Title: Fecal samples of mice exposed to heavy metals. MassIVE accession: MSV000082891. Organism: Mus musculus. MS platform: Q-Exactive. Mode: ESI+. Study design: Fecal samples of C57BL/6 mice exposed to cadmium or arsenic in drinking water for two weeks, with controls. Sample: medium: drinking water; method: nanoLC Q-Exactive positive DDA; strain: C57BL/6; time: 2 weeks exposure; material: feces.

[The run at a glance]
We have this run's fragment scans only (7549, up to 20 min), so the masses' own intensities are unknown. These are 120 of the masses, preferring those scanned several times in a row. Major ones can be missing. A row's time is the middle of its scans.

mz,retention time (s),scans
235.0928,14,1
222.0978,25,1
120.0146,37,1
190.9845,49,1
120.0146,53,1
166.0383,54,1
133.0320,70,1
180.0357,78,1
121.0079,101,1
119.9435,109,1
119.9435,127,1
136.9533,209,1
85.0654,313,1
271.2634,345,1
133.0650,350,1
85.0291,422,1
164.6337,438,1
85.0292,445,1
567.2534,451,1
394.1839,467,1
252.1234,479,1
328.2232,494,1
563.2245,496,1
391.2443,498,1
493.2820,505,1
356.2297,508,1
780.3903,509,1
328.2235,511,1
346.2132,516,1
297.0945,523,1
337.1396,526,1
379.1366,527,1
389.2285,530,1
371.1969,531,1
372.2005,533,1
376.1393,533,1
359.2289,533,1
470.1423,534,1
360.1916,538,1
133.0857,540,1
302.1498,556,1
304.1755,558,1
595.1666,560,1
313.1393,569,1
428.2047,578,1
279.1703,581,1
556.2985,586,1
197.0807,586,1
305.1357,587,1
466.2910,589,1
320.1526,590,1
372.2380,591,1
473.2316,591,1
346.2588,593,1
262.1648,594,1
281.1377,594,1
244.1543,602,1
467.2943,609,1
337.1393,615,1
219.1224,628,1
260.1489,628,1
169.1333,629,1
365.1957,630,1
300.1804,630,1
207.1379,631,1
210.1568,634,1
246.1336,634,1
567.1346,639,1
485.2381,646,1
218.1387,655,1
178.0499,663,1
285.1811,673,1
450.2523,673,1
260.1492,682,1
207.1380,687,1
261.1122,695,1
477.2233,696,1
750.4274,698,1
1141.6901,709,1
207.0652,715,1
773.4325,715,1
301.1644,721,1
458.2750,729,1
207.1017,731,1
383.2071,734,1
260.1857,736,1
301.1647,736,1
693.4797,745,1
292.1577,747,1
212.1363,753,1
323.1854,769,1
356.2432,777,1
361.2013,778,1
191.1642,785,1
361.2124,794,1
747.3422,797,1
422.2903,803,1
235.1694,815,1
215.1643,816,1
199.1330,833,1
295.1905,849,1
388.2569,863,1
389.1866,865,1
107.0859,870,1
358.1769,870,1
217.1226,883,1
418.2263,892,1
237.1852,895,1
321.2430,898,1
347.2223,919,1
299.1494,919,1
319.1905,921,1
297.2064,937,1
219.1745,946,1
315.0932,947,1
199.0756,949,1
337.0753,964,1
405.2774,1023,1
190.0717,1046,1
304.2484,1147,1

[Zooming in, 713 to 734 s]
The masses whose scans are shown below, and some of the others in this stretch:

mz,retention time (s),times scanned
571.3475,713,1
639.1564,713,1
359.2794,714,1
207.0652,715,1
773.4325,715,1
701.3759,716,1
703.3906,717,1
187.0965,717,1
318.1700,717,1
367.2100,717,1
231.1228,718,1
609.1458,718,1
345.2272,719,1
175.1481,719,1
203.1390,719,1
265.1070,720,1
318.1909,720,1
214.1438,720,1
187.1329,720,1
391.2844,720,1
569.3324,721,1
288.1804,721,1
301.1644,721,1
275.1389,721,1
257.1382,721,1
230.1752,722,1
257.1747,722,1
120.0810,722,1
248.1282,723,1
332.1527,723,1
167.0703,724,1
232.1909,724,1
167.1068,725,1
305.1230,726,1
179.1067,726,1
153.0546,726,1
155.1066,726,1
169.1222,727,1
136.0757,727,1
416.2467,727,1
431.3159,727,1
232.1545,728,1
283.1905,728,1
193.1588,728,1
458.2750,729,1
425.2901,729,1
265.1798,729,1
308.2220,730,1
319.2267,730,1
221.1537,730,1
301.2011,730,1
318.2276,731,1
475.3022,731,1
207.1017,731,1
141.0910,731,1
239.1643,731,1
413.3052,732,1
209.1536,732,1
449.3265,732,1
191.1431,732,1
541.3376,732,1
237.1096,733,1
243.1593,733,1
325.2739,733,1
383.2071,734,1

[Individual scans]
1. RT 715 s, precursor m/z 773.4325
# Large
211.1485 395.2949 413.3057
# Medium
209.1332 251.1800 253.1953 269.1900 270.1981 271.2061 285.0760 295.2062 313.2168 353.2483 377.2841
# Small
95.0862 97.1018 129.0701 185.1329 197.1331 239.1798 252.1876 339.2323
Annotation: Likely formula C39H64O15 ([M+H]+, ion C39H65O15+). Confidence 0.81. Likely class: Steroids and steroid derivatives.
Assigned peaks: 413.3057 = C27H41O3+; 395.2949 = C27H39O2+; 377.2841 = C27H37O+; 353.2483 = C24H33O2+; 339.2323 = C23H31O2+; 313.2168 = C21H29O2+; 295.2062 = C21H27O+; 285.0760 = C16H13O5+; 271.2061 = C19H27O+; 269.1900 = C19H25O+; 253.1953 = C19H25+; 251.1800 = C19H23+; 239.1798 = C18H23+; 211.1485 = C16H19+; 209.1332 = C16H17+; 197.1331 = C15H17+; 185.1329 = C14H17+; 129.0701 = C10H9+; 97.1018 = C7H13+; 95.0862 = C7H11+

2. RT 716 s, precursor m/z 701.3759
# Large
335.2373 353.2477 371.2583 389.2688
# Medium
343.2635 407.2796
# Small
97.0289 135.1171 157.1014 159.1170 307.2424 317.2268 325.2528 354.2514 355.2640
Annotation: Tentative composition C35H57O14+. Confidence 0.59.
Assigned peaks: 407.2796 = C24H39O5+; 389.2688 = C24H37O4+; 371.2583 = C24H35O3+; 355.2640 = C24H35O2+; 353.2477 = C24H33O2+; 343.2635 = C23H35O2+; 335.2373 = C24H31O+

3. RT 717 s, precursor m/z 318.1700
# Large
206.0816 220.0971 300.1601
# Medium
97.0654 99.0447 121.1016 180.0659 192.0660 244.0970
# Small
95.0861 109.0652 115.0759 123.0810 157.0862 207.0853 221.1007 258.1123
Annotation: Ion formula C18H24NO4+; adduct and structure open. Confidence 0.99.
Assigned peaks: 300.1601 = C18H22NO3+ (H2O lost); 244.0970 = C14H14NO3+ (C4H10O lost); 220.0971 = C12H14NO3+ (C6H10O lost); 206.0816 = C11H12NO3+; 192.0660 = C10H10NO3+; 180.0659 = C9H10NO3+; 121.1016 = C9H13+; 99.0447 = C5H7O2+; 97.0654 = C6H9O+

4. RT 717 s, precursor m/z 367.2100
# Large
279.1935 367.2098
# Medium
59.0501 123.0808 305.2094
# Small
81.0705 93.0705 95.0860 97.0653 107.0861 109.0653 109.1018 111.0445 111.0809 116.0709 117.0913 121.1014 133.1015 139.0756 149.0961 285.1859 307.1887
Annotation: Likely formula C18H32O6 ([M+Na]+, ion C18H32NaO6+). Confidence 0.93.
Assigned peaks: 367.2098 = C18H32NaO6+ precursor; 307.1887 = C16H28NaO4+ (C2H4O2 lost); 305.2094 = C17H30NaO3+ (CH2O3 lost); 279.1935 = C15H28NaO3+ (C3H4O3 lost); 149.0961 = C10H13O+; 139.0756 = C8H11O2+; 133.1015 = C10H13+; 123.0808 = C8H11O+; 121.1014 = C9H13+; 117.0913 = C6H13O2+; 111.0809 = C7H11O+; 111.0445 = C6H7O2+; 109.1018 = C8H13+; 109.0653 = C7H9O+; 107.0861 = C8H11+; 97.0653 = C6H9O+; 95.0860 = C7H11+; 93.0705 = C7H9+; 81.0705 = C6H9+; 59.0501 = C3H7O+

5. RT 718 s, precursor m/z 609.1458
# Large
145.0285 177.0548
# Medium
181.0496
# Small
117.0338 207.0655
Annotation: Tentative composition C27H29O16+. Confidence 0.73.
Assigned peaks: 181.0496 = C9H9O4+; 177.0548 = C10H9O3+; 145.0285 = C9H5O2+

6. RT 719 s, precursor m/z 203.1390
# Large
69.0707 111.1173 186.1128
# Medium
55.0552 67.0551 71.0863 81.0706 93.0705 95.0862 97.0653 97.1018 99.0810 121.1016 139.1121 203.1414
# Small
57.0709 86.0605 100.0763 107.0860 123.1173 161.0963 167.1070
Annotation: Ion formula C9H19N2O3+; adduct and structure open. Confidence 0.93.
Assigned peaks: 203.1414 = C9H19N2O3+ precursor; 186.1128 = C9H16NO3+ (NH3 lost); 111.1173 = C8H15+ (CH4N2O3 lost); 107.0860 = C8H11+; 100.0763 = C5H10NO+; 99.0810 = C6H11O+; 97.1018 = C7H13+; 97.0653 = C6H9O+; 95.0862 = C7H11+; 93.0705 = C7H9+; 81.0706 = C6H9+; 71.0863 = C5H11+; 69.0707 = C5H9+; 67.0551 = C5H7+; 57.0709 = C4H9+; 55.0552 = C4H7+

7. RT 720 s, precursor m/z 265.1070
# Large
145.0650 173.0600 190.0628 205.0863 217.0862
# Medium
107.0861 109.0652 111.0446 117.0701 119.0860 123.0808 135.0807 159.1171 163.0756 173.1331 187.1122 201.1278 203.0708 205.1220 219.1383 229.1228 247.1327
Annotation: Ion formula C14H17O5+; adduct and structure open. Confidence 0.99.
Assigned peaks: 217.0862 = C13H13O3+ (CH4O2 lost); 205.0863 = C12H13O3+ (C2H4O2 lost); 203.0708 = C12H11O3+ (C2H6O2 lost); 190.0628 = C11H10O3+•; 187.1122 = C13H15O+ (CH2O4 lost); 173.0600 = C11H9O2+ (C3H8O3 lost); 163.0756 = C10H11O2+; 159.1171 = C12H15+; 145.0650 = C10H9O+; 135.0807 = C9H11O+; 123.0808 = C8H11O+; 119.0860 = C9H11+; 117.0701 = C9H9+; 111.0446 = C6H7O2+; 109.0652 = C7H9O+; 107.0861 = C8H11+

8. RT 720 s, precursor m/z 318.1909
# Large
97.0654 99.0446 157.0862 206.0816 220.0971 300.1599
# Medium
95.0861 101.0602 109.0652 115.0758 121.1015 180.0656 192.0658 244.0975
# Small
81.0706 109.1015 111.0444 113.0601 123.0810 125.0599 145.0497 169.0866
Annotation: Ion formula C15H28NO6+; adduct and structure open. A better scan would help confirm this. Confidence 0.91.
Assigned peaks: 220.0971 = C12H14NO3+; 157.0862 = C8H13O3+; 123.0810 = C8H11O+; 121.1015 = C9H13+; 115.0758 = C6H11O2+; 109.0652 = C7H9O+; 101.0602 = C5H9O2+; 99.0446 = C5H7O2+; 97.0654 = C6H9O+; 95.0861 = C7H11+

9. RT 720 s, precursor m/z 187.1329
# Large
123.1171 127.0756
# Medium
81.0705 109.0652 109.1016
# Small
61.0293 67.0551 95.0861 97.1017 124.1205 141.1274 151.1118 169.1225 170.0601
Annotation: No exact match. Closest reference: Geranic acid, CC(C)=CCCC(C)=CC(=O)O ([M+H]+ 169.1223), shifted by +18.0106 (+H2O). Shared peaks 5, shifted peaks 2. Ion formula C10H19O3+. The formula is firmer than the structure.
Assigned peaks: 169.1225 = C10H17O2+ (H2O lost); 151.1118 = C10H15O+ (2 H2O lost); 141.1274 = C9H17O+ (CH2O2 lost); 123.1171 = C9H15+ (CH2O2 + H2O lost); 109.1016 = C8H13+ (C2H6O3 lost); 109.0652 = C7H9O+; 95.0861 = C7H11+ (C3H8O3 lost); 81.0705 = C6H9+

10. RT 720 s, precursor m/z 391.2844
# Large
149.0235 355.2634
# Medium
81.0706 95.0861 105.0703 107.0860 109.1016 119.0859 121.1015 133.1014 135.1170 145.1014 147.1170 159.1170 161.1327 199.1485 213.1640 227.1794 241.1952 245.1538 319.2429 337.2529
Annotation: Likely 12-Ketolithocholic acid, CC(CCC(=O)O)C1CCC2C3CCC4CC(O)CCC4(C)C3CC(=O)C12C or a close isomer (C24H38O4, [M+H]+). Confidence 0.73. Likely class: Steroids and steroid derivatives.
Structure candidates for C24H38O4 [M+H]+, most likely first: 12-Ketolithocholic acid, CC(CCC(=O)O)C1CCC2C3CCC4CC(O)CCC4(C)C3CC(=O)C12C, p=0.28; 3beta-Hydroxy-11-oxo-5beta-cholan-24-oic Acid, CC(CCC(=O)O)C1CCC2C3CCC4CC(O)CCC4(C)C3C(=O)CC12C, p=0.12; 3alpha,7beta-Dihydroxy-5beta-chol-22-en-24-oic Acid, CC(C=CC(=O)O)C1CCC2C3C(O)CC4CC(O)CCC4(C)C3CCC12C, p=0.06; 7beta-Hydroxy-12-oxo-5beta-cholan-24-oic Acid, CC(CCC(=O)O)C1CCC2C3C(O)CC4CCCCC4(C)C3CC(=O)C12C, p=0.05; none of these, p=0.49
Assigned peaks: 355.2634 = C24H35O2+ (2 H2O lost); 337.2529 = C24H33O+ (3 H2O lost); 319.2429 = C24H31+; 245.1538 = C16H21O2+; 241.1952 = C18H25+; 227.1794 = C17H23+; 213.1640 = C16H21+; 199.1485 = C15H19+; 161.1327 = C12H17+; 159.1170 = C12H15+; 149.0235 = C8H5O3+; 147.1170 = C11H15+; 145.1014 = C11H13+; 135.1170 = C10H15+; 133.1014 = C10H13+; 121.1015 = C9H13+; 119.0859 = C9H11+; 109.1016 = C8H13+; 107.0860 = C8H11+; 105.0703 = C8H9+; 95.0861 = C7H11+; 81.0706 = C6H9+

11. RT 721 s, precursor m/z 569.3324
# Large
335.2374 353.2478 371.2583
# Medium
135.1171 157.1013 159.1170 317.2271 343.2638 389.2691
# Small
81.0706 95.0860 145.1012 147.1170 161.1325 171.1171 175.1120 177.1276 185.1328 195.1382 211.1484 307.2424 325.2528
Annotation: Likely formula C30H48O10 ([M+H]+, ion C30H49O10+). Much of the strong signal is not assigned to this ion.

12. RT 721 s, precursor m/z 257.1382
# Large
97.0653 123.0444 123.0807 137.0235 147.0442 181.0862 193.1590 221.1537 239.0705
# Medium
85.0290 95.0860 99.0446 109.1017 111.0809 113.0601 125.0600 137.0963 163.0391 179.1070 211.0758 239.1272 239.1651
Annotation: Tentative composition C13H21O5+. Confidence 0.78.
Assigned peaks: 181.0862 = C10H13O3+ (C3H8O2 lost); 179.1070 = C11H15O2+ (C2H6O3 lost); 137.0963 = C9H13O+; 137.0235 = C7H5O3+; 125.0600 = C7H9O2+; 123.0807 = C8H11O+; 123.0444 = C7H7O2+; 113.0601 = C6H9O2+; 111.0809 = C7H11O+; 109.1017 = C8H13+; 99.0446 = C5H7O2+; 97.0653 = C6H9O+; 95.0860 = C7H11+; 85.0290 = C4H5O2+

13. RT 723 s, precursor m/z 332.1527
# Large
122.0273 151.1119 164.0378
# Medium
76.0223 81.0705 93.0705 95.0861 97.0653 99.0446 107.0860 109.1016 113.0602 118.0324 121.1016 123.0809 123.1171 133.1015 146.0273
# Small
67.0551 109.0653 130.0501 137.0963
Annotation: Likely formula C15H25NO5S ([M+H]+, ion C15H26NO5S+). Confidence 0.86.
Assigned peaks: 164.0378 = C5H10NO3S+; 151.1119 = C10H15O+; 146.0273 = C5H8NO2S+; 133.1015 = C10H13+; 130.0501 = C5H8NO3+; 123.1171 = C9H15+; 123.0809 = C8H11O+; 122.0273 = C3H8NO2S+; 121.1016 = C9H13+; 118.0324 = C4H8NOS+; 113.0602 = C6H9O2+; 109.1016 = C8H13+; 109.0653 = C7H9O+; 107.0860 = C8H11+; 99.0446 = C5H7O2+; 97.0653 = C6H9O+; 95.0861 = C7H11+; 93.0705 = C7H9+; 81.0705 = C6H9+; 76.0223 = C2H6NS+

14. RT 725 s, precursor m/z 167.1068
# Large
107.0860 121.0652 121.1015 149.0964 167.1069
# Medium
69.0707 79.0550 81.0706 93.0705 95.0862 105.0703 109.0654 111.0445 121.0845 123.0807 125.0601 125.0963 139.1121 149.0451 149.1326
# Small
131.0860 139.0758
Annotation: Ion formula C10H15O2+; adduct and structure open. Confidence 1.00.
Assigned peaks: 167.1069 = C10H15O2+ precursor; 149.0964 = C10H13O+ (H2O lost); 139.1121 = C9H15O+ (CO lost); 139.0758 = C8H11O2+ (C2H4 lost); 131.0860 = C10H11+ (2 H2O lost); 125.0963 = C8H13O+ (C2H2O lost); 125.0601 = C7H9O2+ (C3H6 lost); 123.0807 = C8H11O+ (C2H4O lost); 121.1015 = C9H13+ (CH2O2 lost); 121.0652 = C8H9O+ (C2H6O lost); 111.0445 = C6H7O2+ (C4H8 lost); 109.0654 = C7H9O+ (C3H6O lost); 107.0860 = C8H11+ (C2H4O2 lost); 105.0703 = C8H9+ (C2H6O2 lost); 95.0862 = C7H11+ (C3H4O2 lost); 93.0705 = C7H9+ (C3H6O2 lost); 81.0706 = C6H9+ (C4H6O2 lost); 79.0550 = C6H7+ (C4H8O2 lost); 69.0707 = C5H9+ (C5H6O2 lost)

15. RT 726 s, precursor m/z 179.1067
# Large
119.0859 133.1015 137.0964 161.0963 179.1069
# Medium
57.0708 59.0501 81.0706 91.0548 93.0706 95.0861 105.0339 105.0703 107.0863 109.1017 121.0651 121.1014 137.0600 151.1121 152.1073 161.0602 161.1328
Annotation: Ion formula C11H15O2+; adduct and structure open. Confidence 1.00. Likely class: Organooxygen compounds.
Assigned peaks: 179.1069 = C11H15O2+ precursor; 161.0963 = C11H13O+ (H2O lost); 151.1121 = C10H15O+ (CO lost); 137.0964 = C9H13O+ (C2H2O lost); 137.0600 = C8H9O2+ (C3H6 lost); 133.1015 = C10H13+ (CH2O2 lost); 121.1014 = C9H13+ (C2H2O2 lost); 121.0651 = C8H9O+ (C3H6O lost); 119.0859 = C9H11+ (C2H4O2 lost); 109.1017 = C8H13+ (C3H2O2 lost); 107.0863 = C8H11+ (C3H4O2 lost); 105.0703 = C8H9+ (C3H6O2 lost); 105.0339 = C7H5O+ (C4H10O lost); 95.0861 = C7H11+ (C4H4O2 lost); 93.0706 = C7H9+ (C4H6O2 lost); 91.0548 = C7H7+ (C4H8O2 lost); 81.0706 = C6H9+ (C5H6O2 lost); 59.0501 = C3H7O+; 57.0708 = C4H9+

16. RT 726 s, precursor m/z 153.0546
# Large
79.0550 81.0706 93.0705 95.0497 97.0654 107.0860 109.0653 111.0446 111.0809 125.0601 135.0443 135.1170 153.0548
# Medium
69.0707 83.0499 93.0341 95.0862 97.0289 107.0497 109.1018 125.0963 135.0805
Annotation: Ion formula C8H9O3+; adduct and structure open. Confidence 1.00.
Assigned peaks: 153.0548 = C8H9O3+ precursor; 135.0443 = C8H7O2+ (H2O lost); 125.0601 = C7H9O2+ (CO lost); 111.0446 = C6H7O2+ (C2H2O lost); 109.0653 = C7H9O+ (CO2 lost); 107.0497 = C7H7O+ (CH2O2 lost); 97.0654 = C6H9O+ (C2O2 lost); 97.0289 = C5H5O2+ (C3H4O lost); 95.0497 = C6H7O+ (C2H2O2 lost); 93.0341 = C6H5O+ (C2H4O2 lost); 83.0499 = C5H7O+ (C3H2O2 lost); 81.0706 = C6H9+ (C2O3 lost); 79.0550 = C6H7+ (C2H2O3 lost); 69.0707 = C5H9+ (C3O3 lost)

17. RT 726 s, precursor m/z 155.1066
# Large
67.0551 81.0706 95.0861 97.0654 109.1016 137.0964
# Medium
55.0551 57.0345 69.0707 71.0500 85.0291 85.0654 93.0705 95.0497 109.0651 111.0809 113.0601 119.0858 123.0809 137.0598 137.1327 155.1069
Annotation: Likely formula C9H14O2 ([M+H]+, ion C9H15O2+). Confidence 0.82.
Structure candidates for C9H14O2 [M+H]+, most likely first: 5-pent-1-enyloxolan-2-one, CCCC=CC1CCC(=O)O1, p=0.21; none of these, p=0.79
Assigned peaks: 155.1069 = C9H15O2+ precursor; 137.0964 = C9H13O+ (H2O lost); 123.0809 = C8H11O+ (CH4O lost); 119.0858 = C9H11+ (2 H2O lost); 113.0601 = C6H9O2+ (C3H6 lost); 111.0809 = C7H11O+ (C2H4O lost); 109.1016 = C8H13+ (CH2O2 lost); 109.0651 = C7H9O+ (C2H6O lost); 97.0654 = C6H9O+ (C3H6O lost); 95.0861 = C7H11+ (C2H4O2 lost); 95.0497 = C6H7O+ (C3H8O lost); 93.0705 = C7H9+ (C2H6O2 lost); 85.0654 = C5H9O+ (C4H6O lost); 85.0291 = C4H5O2+ (C5H10 lost); 81.0706 = C6H9+ (C3H6O2 lost); 71.0500 = C4H7O+ (C5H8O lost); 69.0707 = C5H9+ (C4H6O2 lost); 67.0551 = C5H7+ (C4H8O2 lost); 57.0345 = C3H5O+ (C6H10O lost); 55.0551 = C4H7+

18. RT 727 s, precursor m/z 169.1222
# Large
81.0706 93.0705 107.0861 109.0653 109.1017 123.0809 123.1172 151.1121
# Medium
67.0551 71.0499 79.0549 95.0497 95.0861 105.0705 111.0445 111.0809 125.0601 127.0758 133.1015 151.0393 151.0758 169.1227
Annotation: Ion formula C10H17O2+; adduct and structure open. Confidence 1.00.
Assigned peaks: 169.1227 = C10H17O2+ precursor; 151.1121 = C10H15O+ (H2O lost); 133.1015 = C10H13+ (2 H2O lost); 127.0758 = C7H11O2+ (C3H6 lost); 125.0601 = C7H9O2+ (C3H8 lost); 123.1172 = C9H15+ (CH2O2 lost); 123.0809 = C8H11O+ (C2H6O lost); 111.0809 = C7H11O+ (C3H6O lost); 111.0445 = C6H7O2+ (C4H10 lost); 109.1017 = C8H13+ (C2H4O2 lost); 109.0653 = C7H9O+ (C3H8O lost); 107.0861 = C8H11+ (C2H6O2 lost); 105.0705 = C8H9+; 95.0861 = C7H11+ (C3H6O2 lost); 95.0497 = C6H7O+ (C4H10O lost); 93.0705 = C7H9+ (C3H8O2 lost); 81.0706 = C6H9+ (C4H8O2 lost); 79.0549 = C6H7+ (C4H10O2 lost); 71.0499 = C4H7O+ (C6H10O lost); 67.0551 = C5H7+

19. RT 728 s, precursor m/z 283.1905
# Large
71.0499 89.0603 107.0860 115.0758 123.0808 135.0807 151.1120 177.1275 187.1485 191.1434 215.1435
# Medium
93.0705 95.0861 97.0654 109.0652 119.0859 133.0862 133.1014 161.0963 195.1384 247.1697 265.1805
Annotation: Likely formula C16H26O4 ([M+H]+, ion C16H27O4+). Confidence 0.94.
Assigned peaks: 265.1805 = C16H25O3+ (H2O lost); 247.1697 = C16H23O2+ (2 H2O lost); 215.1435 = C15H19O+; 195.1384 = C12H19O2+ (C4H8O2 lost); 191.1434 = C13H19O+ (C3H8O3 lost); 187.1485 = C14H19+; 177.1275 = C12H17O+; 151.1120 = C10H15O+; 135.0807 = C9H11O+; 133.1014 = C10H13+; 123.0808 = C8H11O+; 119.0859 = C9H11+; 115.0758 = C6H11O2+; 109.0652 = C7H9O+; 107.0860 = C8H11+; 97.0654 = C6H9O+; 95.0861 = C7H11+; 93.0705 = C7H9+; 71.0499 = C4H7O+

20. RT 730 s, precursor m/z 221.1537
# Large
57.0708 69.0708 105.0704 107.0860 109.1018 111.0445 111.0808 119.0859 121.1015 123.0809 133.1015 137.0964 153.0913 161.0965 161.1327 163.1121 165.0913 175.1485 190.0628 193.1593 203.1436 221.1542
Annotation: Ion formula C14H21O2+; adduct and structure open. Confidence 1.00.
Assigned peaks: 221.1542 = C14H21O2+ precursor; 203.1436 = C14H19O+ (H2O lost); 193.1593 = C13H21O+ (CO lost); 175.1485 = C13H19+ (CH2O2 lost); 165.0913 = C10H13O2+ (C4H8 lost); 163.1121 = C11H15O+ (C3H6O lost); 161.1327 = C12H17+ (C2H4O2 lost); 161.0965 = C11H13O+ (C3H8O lost); 153.0913 = C9H13O2+ (C5H8 lost); 137.0964 = C9H13O+ (C5H8O lost); 133.1015 = C10H13+ (C4H8O2 lost); 123.0809 = C8H11O+ (C6H10O lost); 121.1015 = C9H13+; 119.0859 = C9H11+; 111.0808 = C7H11O+; 111.0445 = C6H7O2+; 109.1018 = C8H13+; 107.0860 = C8H11+; 105.0704 = C8H9+; 69.0708 = C5H9+; 57.0708 = C4H9+

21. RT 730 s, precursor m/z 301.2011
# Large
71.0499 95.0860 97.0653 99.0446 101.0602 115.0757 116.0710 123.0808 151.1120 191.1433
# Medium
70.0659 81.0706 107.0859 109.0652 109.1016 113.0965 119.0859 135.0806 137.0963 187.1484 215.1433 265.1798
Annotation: Mass differences fit 2 H2O to 265.1798. Small ions: 115.0757 C6H11O2+, 113.0965 C7H13O+, 109.1016 C8H13+, 109.0652 C7H9O+, 107.0859 C8H11+, 101.0602 C5H9O2+, 99.0446 C5H7O2+, 97.0653 C6H9O+, 95.0860 C7H11+, 81.0706 C6H9+, 71.0499 C4H7O+, 70.0659 C4H8N+.

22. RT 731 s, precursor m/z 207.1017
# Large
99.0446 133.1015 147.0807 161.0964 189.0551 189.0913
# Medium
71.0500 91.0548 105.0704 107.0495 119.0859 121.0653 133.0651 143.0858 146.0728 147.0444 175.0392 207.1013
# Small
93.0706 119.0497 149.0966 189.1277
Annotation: Ion formula C12H15O3+; adduct and structure open. Confidence 1.00.
Assigned peaks: 207.1013 = C12H15O3+ precursor; 189.0913 = C12H13O2+ (H2O lost); 161.0964 = C11H13O+ (CH2O2 lost); 149.0966 = C10H13O+ (C2H2O2 lost); 147.0807 = C10H11O+ (C2H4O2 lost); 147.0444 = C9H7O2+ (C3H8O lost); 143.0858 = C11H11+ (CH2O2 + H2O lost); 133.1015 = C10H13+ (C2H2O3 lost); 133.0651 = C9H9O+ (C3H6O2 lost); 121.0653 = C8H9O+ (C4H6O2 lost); 119.0859 = C9H11+ (C3H4O3 lost); 119.0497 = C8H7O+ (C4H8O2 lost); 107.0495 = C7H7O+; 105.0704 = C8H9+; 99.0446 = C5H7O2+; 93.0706 = C7H9+; 91.0548 = C7H7+; 71.0500 = C4H7O+

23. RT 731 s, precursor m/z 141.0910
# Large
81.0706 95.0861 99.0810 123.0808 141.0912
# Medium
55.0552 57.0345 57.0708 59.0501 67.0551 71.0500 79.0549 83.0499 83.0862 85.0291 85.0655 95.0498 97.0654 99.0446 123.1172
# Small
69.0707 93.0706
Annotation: Ion formula C8H13O2+; adduct and structure open. Confidence 1.00.
Assigned peaks: 141.0912 = C8H13O2+ precursor; 123.0808 = C8H11O+ (H2O lost); 99.0810 = C6H11O+ (C2H2O lost); 99.0446 = C5H7O2+ (C3H6 lost); 97.0654 = C6H9O+ (C2H4O lost); 95.0861 = C7H11+ (CH2O2 lost); 95.0498 = C6H7O+ (C2H6O lost); 93.0706 = C7H9+ (CH4O2 lost); 85.0655 = C5H9O+ (C3H4O lost); 85.0291 = C4H5O2+ (C4H8 lost); 83.0862 = C6H11+ (C2H2O2 lost); 83.0499 = C5H7O+ (C3H6O lost); 81.0706 = C6H9+ (C2H4O2 lost); 79.0549 = C6H7+ (C2H6O2 lost); 71.0500 = C4H7O+ (C4H6O lost); 69.0707 = C5H9+ (C3H4O2 lost); 67.0551 = C5H7+ (C3H6O2 lost); 59.0501 = C3H7O+ (C5H6O lost); 57.0708 = C4H9+ (C4H4O2 lost); 57.0345 = C3H5O+ (C5H8O lost); 55.0552 = C4H7+ (C4H6O2 lost)

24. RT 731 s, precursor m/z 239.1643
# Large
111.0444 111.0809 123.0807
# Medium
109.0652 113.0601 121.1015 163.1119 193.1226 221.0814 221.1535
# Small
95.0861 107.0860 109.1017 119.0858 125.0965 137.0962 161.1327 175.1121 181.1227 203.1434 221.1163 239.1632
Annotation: Ion formula C14H23O3+; adduct and structure open. Confidence 1.00.
Assigned peaks: 239.1632 = C14H23O3+ precursor; 221.1535 = C14H21O2+ (H2O lost); 193.1226 = C12H17O2+ (C2H6O lost); 163.1119 = C11H15O+ (C3H8O2 lost); 123.0807 = C8H11O+; 121.1015 = C9H13+; 113.0601 = C6H9O2+; 111.0809 = C7H11O+; 111.0444 = C6H7O2+; 109.0652 = C7H9O+

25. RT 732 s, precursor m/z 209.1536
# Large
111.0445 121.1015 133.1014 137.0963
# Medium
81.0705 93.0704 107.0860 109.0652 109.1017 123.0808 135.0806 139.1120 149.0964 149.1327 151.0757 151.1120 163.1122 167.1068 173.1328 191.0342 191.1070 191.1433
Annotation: Ion formula C13H21O2+; adduct and structure open. Confidence 1.00.
Assigned peaks: 191.1433 = C13H19O+ (H2O lost); 173.1328 = C13H17+ (2 H2O lost); 167.1068 = C10H15O2+ (C3H6 lost); 163.1122 = C11H15O+ (C2H6O lost); 151.1120 = C10H15O+ (C3H6O lost); 151.0757 = C9H11O2+ (C4H10 lost); 149.1327 = C11H17+ (C2H4O2 lost); 149.0964 = C10H13O+ (C3H8O lost); 139.1120 = C9H15O+ (C4H6O lost); 137.0963 = C9H13O+ (C4H8O lost); 135.0806 = C9H11O+ (C4H10O lost); 133.1014 = C10H13+ (C3H8O2 lost); 123.0808 = C8H11O+ (C5H10O lost); 121.1015 = C9H13+ (C4H8O2 lost); 111.0445 = C6H7O2+ (C7H14 lost); 109.1017 = C8H13+; 109.0652 = C7H9O+; 107.0860 = C8H11+; 93.0704 = C7H9+; 81.0705 = C6H9+

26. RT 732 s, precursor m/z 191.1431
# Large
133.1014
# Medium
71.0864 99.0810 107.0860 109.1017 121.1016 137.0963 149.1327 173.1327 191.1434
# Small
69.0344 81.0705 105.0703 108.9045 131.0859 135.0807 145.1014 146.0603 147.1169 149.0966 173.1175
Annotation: Ion formula C13H19O+; adduct and structure open. Confidence 1.00.
Assigned peaks: 191.1434 = C13H19O+ precursor; 173.1327 = C13H17+ (H2O lost); 149.1327 = C11H17+ (C2H2O lost); 137.0963 = C9H13O+ (C4H6 lost); 135.0807 = C9H11O+ (C4H8 lost); 133.1014 = C10H13+ (C3H6O lost); 121.1016 = C9H13+ (C4H6O lost); 109.1017 = C8H13+ (C5H6O lost); 107.0860 = C8H11+ (C5H8O lost); 99.0810 = C6H11O+ (C7H8 lost); 71.0864 = C5H11+

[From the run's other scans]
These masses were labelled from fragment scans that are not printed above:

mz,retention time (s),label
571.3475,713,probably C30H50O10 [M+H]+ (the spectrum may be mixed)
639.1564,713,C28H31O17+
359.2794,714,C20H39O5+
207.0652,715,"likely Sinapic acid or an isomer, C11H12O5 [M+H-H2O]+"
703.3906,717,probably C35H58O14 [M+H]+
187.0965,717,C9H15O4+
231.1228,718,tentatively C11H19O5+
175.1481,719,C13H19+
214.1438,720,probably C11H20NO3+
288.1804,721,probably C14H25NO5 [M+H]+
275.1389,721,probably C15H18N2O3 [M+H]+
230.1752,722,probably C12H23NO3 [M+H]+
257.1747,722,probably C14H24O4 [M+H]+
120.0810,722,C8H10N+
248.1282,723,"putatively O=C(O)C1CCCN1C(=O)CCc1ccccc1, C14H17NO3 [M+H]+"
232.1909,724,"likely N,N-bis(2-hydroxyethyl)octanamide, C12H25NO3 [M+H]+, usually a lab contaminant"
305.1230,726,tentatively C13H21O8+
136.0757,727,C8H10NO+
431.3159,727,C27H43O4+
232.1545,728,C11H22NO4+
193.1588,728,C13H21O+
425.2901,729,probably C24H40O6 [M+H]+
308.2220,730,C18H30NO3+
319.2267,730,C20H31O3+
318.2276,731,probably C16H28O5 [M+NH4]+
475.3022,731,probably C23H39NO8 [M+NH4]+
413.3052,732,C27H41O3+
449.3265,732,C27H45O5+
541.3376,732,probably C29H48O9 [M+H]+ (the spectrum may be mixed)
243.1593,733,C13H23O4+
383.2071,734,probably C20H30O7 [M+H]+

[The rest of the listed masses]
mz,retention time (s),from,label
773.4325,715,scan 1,probably C39H64O15 [M+H]+
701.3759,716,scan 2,tentatively C35H57O14+
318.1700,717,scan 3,C18H24NO4+
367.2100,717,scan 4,probably C18H32O6 [M+Na]+
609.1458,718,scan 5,tentatively C27H29O16+
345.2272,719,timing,probably [M+H]+ of the molecule that gives 367.2100 (C18H32O6)
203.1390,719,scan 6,C9H19N2O3+
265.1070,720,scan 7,C14H17O5+
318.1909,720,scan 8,probably C15H28NO6+
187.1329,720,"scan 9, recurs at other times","C10H19O3+ (perhaps background, or a peak's tail)"
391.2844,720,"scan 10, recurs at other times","likely 12-Ketolithocholic acid or an isomer, C24H38O4 [M+H]+ (perhaps background, or a peak's tail)"
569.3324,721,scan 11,probably C30H48O10 [M+H]+ (the spectrum may be mixed)
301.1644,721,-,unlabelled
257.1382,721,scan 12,tentatively C13H21O5+
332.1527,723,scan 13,probably C15H25NO5S [M+H]+
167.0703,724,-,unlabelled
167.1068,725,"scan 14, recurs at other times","C10H15O2+ (perhaps background, or a peak's tail)"
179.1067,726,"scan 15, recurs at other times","C11H15O2+ (perhaps background, or a peak's tail)"
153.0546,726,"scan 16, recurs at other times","C8H9O3+ (perhaps background, or a peak's tail)"
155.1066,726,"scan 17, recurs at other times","probably C9H14O2 [M+H]+ (perhaps background, or a peak's tail)"
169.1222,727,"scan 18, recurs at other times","C10H17O2+ (perhaps background, or a peak's tail)"
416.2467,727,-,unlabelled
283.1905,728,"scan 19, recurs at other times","probably C16H26O4 [M+H]+ (perhaps background, or a peak's tail)"
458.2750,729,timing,probably [M+H]+ of the molecule that gives 475.3022 (C23H39NO8)
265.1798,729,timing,probably [M+H-2H2O]+ of the molecule that gives 318.2276 (C16H28O5)
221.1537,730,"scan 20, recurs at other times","C14H21O2+ (perhaps background, or a peak's tail)"
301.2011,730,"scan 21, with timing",probably [M+H]+ of the molecule that gives 318.2276 (C16H28O5)
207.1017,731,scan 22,C12H15O3+
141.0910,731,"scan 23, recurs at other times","C8H13O2+ (perhaps background, or a peak's tail)"
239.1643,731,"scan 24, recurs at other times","C14H23O3+ (perhaps background, or a peak's tail)"
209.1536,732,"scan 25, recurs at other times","C13H21O2+ (perhaps background, or a peak's tail)"
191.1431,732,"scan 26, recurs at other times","C13H19O+ (perhaps background, or a peak's tail)"
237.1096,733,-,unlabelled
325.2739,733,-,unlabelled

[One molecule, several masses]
- At 717 s, 2 masses probably come from one molecule, C18H32O6: 367.2100 [M+Na]+ and 345.2272 [M+H]+.
- At 731 s, 3 masses probably come from one molecule, C16H28O5: 318.2276 [M+NH4]+, 301.2011 [M+H]+ and 265.1798 [M+H-2H2O]+.
- At 731 s, 2 masses probably come from one molecule, C23H39NO8: 475.3022 [M+NH4]+ and 458.2750 [M+H]+.